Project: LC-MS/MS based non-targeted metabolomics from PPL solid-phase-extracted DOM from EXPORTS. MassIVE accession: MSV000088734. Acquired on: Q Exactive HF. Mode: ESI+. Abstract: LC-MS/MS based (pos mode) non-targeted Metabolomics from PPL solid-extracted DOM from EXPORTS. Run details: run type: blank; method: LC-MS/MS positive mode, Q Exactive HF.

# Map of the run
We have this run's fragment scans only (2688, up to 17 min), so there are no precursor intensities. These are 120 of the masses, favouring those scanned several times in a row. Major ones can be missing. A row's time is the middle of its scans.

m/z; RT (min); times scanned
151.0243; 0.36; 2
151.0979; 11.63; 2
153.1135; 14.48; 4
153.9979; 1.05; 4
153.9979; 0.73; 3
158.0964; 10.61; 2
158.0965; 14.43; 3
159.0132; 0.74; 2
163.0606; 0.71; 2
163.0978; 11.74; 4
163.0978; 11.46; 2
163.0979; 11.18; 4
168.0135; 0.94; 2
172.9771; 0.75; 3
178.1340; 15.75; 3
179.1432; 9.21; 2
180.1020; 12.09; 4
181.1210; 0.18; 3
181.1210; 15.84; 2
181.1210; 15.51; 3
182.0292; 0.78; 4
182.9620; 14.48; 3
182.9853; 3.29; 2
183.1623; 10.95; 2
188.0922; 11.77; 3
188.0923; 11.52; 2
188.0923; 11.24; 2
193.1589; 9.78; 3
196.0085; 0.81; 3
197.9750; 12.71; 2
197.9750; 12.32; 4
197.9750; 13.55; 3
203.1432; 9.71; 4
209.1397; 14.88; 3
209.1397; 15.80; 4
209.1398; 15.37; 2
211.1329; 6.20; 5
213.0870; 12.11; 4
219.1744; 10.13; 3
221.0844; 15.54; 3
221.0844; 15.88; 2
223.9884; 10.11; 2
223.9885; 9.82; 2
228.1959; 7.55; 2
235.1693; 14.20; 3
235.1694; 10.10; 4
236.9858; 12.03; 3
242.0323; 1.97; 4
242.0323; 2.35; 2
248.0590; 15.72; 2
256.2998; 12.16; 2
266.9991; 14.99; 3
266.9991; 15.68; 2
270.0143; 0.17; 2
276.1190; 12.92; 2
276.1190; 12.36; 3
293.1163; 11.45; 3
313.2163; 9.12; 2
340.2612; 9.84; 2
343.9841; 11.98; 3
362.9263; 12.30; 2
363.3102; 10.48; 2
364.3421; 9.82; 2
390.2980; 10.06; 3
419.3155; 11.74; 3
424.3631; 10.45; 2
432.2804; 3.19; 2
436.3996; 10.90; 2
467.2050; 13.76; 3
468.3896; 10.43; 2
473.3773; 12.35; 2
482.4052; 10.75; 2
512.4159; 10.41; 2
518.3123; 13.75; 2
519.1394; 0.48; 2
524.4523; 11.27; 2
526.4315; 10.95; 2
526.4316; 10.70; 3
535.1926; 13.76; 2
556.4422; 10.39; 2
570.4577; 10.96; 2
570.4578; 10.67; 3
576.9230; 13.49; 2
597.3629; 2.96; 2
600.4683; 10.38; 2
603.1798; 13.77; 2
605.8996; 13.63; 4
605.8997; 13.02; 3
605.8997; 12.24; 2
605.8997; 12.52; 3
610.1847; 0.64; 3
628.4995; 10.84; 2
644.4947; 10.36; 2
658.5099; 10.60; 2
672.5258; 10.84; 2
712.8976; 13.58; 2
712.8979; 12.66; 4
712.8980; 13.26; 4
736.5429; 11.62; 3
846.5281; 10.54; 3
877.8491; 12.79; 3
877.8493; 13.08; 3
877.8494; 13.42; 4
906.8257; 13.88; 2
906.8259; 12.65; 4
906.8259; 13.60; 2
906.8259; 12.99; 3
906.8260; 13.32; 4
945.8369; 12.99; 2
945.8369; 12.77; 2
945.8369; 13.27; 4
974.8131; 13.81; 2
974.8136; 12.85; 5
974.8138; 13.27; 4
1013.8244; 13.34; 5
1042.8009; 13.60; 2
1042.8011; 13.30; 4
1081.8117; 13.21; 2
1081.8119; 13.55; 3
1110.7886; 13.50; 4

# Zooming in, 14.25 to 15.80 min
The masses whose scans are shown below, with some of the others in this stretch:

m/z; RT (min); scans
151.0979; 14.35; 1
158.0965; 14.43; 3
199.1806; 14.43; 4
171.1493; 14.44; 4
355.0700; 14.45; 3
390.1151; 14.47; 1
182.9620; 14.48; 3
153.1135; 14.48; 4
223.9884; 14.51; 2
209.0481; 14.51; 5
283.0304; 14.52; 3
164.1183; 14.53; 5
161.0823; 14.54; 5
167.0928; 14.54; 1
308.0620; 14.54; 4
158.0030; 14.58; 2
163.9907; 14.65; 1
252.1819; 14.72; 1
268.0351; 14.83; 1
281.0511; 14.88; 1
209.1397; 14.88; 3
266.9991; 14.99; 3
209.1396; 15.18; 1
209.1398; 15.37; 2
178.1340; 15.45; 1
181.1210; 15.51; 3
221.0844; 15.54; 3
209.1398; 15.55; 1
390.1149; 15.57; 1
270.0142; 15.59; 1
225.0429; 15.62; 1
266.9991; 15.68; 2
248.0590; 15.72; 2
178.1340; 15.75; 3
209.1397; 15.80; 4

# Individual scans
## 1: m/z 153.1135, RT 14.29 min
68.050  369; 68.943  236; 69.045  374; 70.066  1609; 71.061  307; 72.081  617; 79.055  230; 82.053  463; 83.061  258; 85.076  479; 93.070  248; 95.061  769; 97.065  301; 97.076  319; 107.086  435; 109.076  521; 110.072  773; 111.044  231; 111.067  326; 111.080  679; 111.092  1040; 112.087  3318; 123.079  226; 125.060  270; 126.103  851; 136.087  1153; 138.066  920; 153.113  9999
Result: Ion formula C7H13N4+; adduct and structure open.
Assigned peaks: 68.050 C4H6N+ (C3H7N3 lost); 69.045 C3H5N2+ (C4H8N2 lost); 70.066 C4H8N+ (C3H5N3 lost); 71.061 C3H7N2+ (C4H6N2 lost); 72.081 C4H10N+ (C3H3N3 lost); 83.061 C4H7N2+ (C3H6N2 lost); 85.076 C4H9N2+ (C3H4N2 lost); 95.061 C5H7N2+ (C2H6N2 lost); 97.076 C5H9N2+ (C2H4N2 lost); 109.076 C6H9N2+ (CH4N2 lost); 110.072 C5H8N3+ (C2H5N lost); 111.067 C4H7N4+ (C3H6 lost); 111.092 C6H11N2+ (CH2N2 lost); 112.087 C5H10N3+ (C2H3N lost); 126.103 C6H12N3+ (HCN lost); 136.087 C7H10N3+ (NH3 lost); 153.113 C7H13N4+ precursor

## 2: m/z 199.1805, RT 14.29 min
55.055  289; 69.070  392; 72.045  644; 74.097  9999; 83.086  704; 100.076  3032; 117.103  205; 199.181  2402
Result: Ion C11H23N2O+, likely [M+H]+ of C11H22N2O; structure open. Class: Organic carbonic acids and derivatives.
Candidates for C11H22N2O [M+H]+, with the chance of each: 3-cyclohexyl-1,1-diethylurea, CCN(CC)C(=O)NC1CCCCC1: 20%; not listed: 80%
Assigned peaks: 72.045 C3H6NO+; 74.097 C4H12N+; 83.086 C6H11+; 100.076 C5H10NO+ (C6H13N lost); 199.181 C11H23N2O+ precursor

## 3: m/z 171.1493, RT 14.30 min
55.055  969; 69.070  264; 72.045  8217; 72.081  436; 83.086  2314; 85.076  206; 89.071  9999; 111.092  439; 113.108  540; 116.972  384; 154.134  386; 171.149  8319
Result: Ion C9H19N2O+, likely [M+H]+ of C9H18N2O; structure open.
Candidates for C9H18N2O [M+H]+, with the chance of each: 3-Cyclohexyl-1,1-dimethylurea, CN(C)C(=O)NC1CCCCC1: 14%; not listed: 86%
Assigned peaks: 55.055 C4H7+; 72.045 C3H6NO+ (C6H13N lost); 72.081 C4H10N+ (C5H9NO lost); 83.086 C6H11+ (C3H8N2O lost); 89.071 C3H9N2O+ (C6H10 lost); 111.092 C6H11N2+ (C3H8O lost); 113.108 C6H13N2+ (C3H6O lost); 171.149 C9H19N2O+ precursor

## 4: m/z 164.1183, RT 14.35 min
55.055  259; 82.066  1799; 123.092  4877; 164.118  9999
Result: Ion formula C9H14N3+; adduct and structure open.
Assigned peaks: 55.055 C4H7+; 82.066 C5H8N+ (C4H6N2 lost); 123.092 C7H11N2+ (C2H3N lost); 164.118 C9H14N3+ precursor

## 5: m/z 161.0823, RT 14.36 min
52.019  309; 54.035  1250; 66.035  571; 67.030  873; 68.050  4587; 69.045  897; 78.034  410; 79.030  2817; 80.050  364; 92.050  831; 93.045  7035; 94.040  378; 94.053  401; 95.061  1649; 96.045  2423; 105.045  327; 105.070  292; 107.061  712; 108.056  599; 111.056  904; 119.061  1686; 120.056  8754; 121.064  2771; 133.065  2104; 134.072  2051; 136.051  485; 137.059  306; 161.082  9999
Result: Ion formula C8H9N4+; adduct and structure open.
Assigned peaks: 54.035 C3H4N+; 66.035 C4H4N+ (C4H5N3 lost); 67.030 C3H3N2+ (C5H6N2 lost); 68.050 C4H6N+ (C4H3N3 lost); 69.045 C3H5N2+ (C5H4N2 lost); 78.034 C5H4N+ (C3H5N3 lost); 79.030 C4H3N2+ (C4H6N2 lost); 80.050 C5H6N+ (C3H3N3 lost); 92.050 C6H6N+ (C2H3N3 lost); 93.045 C5H5N2+ (C3H4N2 lost); 94.040 C4H4N3+ (C4H5N lost); 95.061 C5H7N2+ (C3H2N2 lost); 107.061 C6H7N2+ (C2H2N2 lost); 108.056 C5H6N3+ (C3H3N lost); 119.061 C7H7N2+ (CH2N2 lost); 120.056 C6H6N3+ (C2H3N lost); 121.064 C6H7N3+•; 134.072 C7H8N3+ (HCN lost); 161.082 C8H9N4+ precursor

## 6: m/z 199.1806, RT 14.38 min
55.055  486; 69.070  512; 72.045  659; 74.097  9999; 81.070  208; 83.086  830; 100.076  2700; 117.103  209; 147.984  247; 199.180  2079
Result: Ion C11H23N2O+, likely [M+H]+ of C11H22N2O; structure open. Class: Organic carbonic acids and derivatives.
Candidates for C11H22N2O [M+H]+, with the chance of each: 3-cyclohexyl-1,1-diethylurea, CCN(CC)C(=O)NC1CCCCC1: 20%; not listed: 80%
Assigned peaks: 55.055 C4H7+; 69.070 C5H9+; 72.045 C3H6NO+; 74.097 C4H12N+; 83.086 C6H11+; 100.076 C5H10NO+ (C6H13N lost); 199.180 C11H23N2O+ precursor

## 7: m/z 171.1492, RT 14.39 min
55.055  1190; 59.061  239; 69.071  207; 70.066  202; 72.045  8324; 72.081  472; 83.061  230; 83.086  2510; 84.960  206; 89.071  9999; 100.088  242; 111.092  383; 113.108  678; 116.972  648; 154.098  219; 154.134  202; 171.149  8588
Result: Ion C9H19N2O+, likely [M+H]+ of C9H18N2O; structure open.
Candidates for C9H18N2O [M+H]+, with the chance of each: 3-Cyclohexyl-1,1-dimethylurea, CN(C)C(=O)NC1CCCCC1: 14%; not listed: 86%
Assigned peaks: 55.055 C4H7+; 72.045 C3H6NO+ (C6H13N lost); 72.081 C4H10N+ (C5H9NO lost); 83.086 C6H11+ (C3H8N2O lost); 89.071 C3H9N2O+ (C6H10 lost); 113.108 C6H13N2+ (C3H6O lost); 171.149 C9H19N2O+ precursor

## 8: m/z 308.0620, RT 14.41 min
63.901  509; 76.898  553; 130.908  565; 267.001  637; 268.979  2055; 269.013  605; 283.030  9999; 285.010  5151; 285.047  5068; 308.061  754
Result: Reads as metal adduct ion.

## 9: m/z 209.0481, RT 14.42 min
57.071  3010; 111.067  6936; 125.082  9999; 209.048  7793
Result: Reads as inorganic or metal-containing ion. A better scan would help confirm this.

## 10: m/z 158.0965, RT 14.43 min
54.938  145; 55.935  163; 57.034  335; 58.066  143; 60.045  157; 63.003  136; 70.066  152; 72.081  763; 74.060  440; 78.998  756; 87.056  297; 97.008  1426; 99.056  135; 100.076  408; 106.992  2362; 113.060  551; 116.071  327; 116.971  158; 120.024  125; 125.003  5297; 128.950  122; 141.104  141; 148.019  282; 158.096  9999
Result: Formula: undetermined. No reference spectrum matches.

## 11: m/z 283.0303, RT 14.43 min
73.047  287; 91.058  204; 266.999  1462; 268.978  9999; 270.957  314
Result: Reads as inorganic or metal-containing ion.

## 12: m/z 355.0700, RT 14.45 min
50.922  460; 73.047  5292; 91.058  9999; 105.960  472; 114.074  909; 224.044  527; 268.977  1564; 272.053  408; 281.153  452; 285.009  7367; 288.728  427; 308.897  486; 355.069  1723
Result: Reads as siloxane background ion.

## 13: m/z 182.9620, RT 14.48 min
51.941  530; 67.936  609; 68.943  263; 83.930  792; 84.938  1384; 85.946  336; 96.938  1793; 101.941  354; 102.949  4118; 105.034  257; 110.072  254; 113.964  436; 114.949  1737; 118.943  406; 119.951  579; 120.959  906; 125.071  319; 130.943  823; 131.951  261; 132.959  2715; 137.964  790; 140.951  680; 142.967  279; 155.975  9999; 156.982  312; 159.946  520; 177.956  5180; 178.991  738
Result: Reads as inorganic or metal-containing ion.

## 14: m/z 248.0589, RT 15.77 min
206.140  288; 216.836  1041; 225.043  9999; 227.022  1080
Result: Reads as siloxane background ion.

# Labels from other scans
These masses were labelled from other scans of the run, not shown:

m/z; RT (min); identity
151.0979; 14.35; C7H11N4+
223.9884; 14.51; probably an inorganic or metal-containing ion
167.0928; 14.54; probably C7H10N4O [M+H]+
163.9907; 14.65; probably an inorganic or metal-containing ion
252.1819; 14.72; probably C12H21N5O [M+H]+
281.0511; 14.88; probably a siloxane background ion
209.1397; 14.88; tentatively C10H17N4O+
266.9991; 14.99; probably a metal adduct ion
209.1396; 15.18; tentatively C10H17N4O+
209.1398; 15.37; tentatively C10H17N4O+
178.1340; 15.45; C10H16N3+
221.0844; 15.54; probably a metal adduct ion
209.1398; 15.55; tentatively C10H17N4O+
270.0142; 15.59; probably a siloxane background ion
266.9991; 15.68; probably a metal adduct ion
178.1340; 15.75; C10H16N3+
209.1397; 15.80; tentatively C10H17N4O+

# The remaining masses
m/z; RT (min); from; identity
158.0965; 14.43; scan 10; not assigned
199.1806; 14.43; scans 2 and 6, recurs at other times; probably C11H22N2O [M+H]+ (perhaps background, or a peak's tail)
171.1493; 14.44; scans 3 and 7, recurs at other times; probably C9H18N2O [M+H]+ (perhaps background, or a peak's tail)
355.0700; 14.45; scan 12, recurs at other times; probably a siloxane background ion (perhaps background, or a peak's tail)
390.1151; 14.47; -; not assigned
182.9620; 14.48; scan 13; probably an inorganic or metal-containing ion
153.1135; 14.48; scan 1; C7H13N4+
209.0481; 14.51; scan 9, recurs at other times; probably an inorganic or metal-containing ion (perhaps background, or a peak's tail)
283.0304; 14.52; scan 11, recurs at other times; probably an inorganic or metal-containing ion (perhaps background, or a peak's tail)
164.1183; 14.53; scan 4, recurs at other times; C9H14N3+ (perhaps background, or a peak's tail)
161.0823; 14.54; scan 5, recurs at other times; C8H9N4+ (perhaps background, or a peak's tail)
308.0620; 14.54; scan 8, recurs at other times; probably a metal adduct ion (perhaps background, or a peak's tail)
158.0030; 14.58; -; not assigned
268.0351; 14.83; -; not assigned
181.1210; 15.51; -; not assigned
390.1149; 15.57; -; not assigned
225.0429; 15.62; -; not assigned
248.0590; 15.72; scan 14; probably a siloxane background ion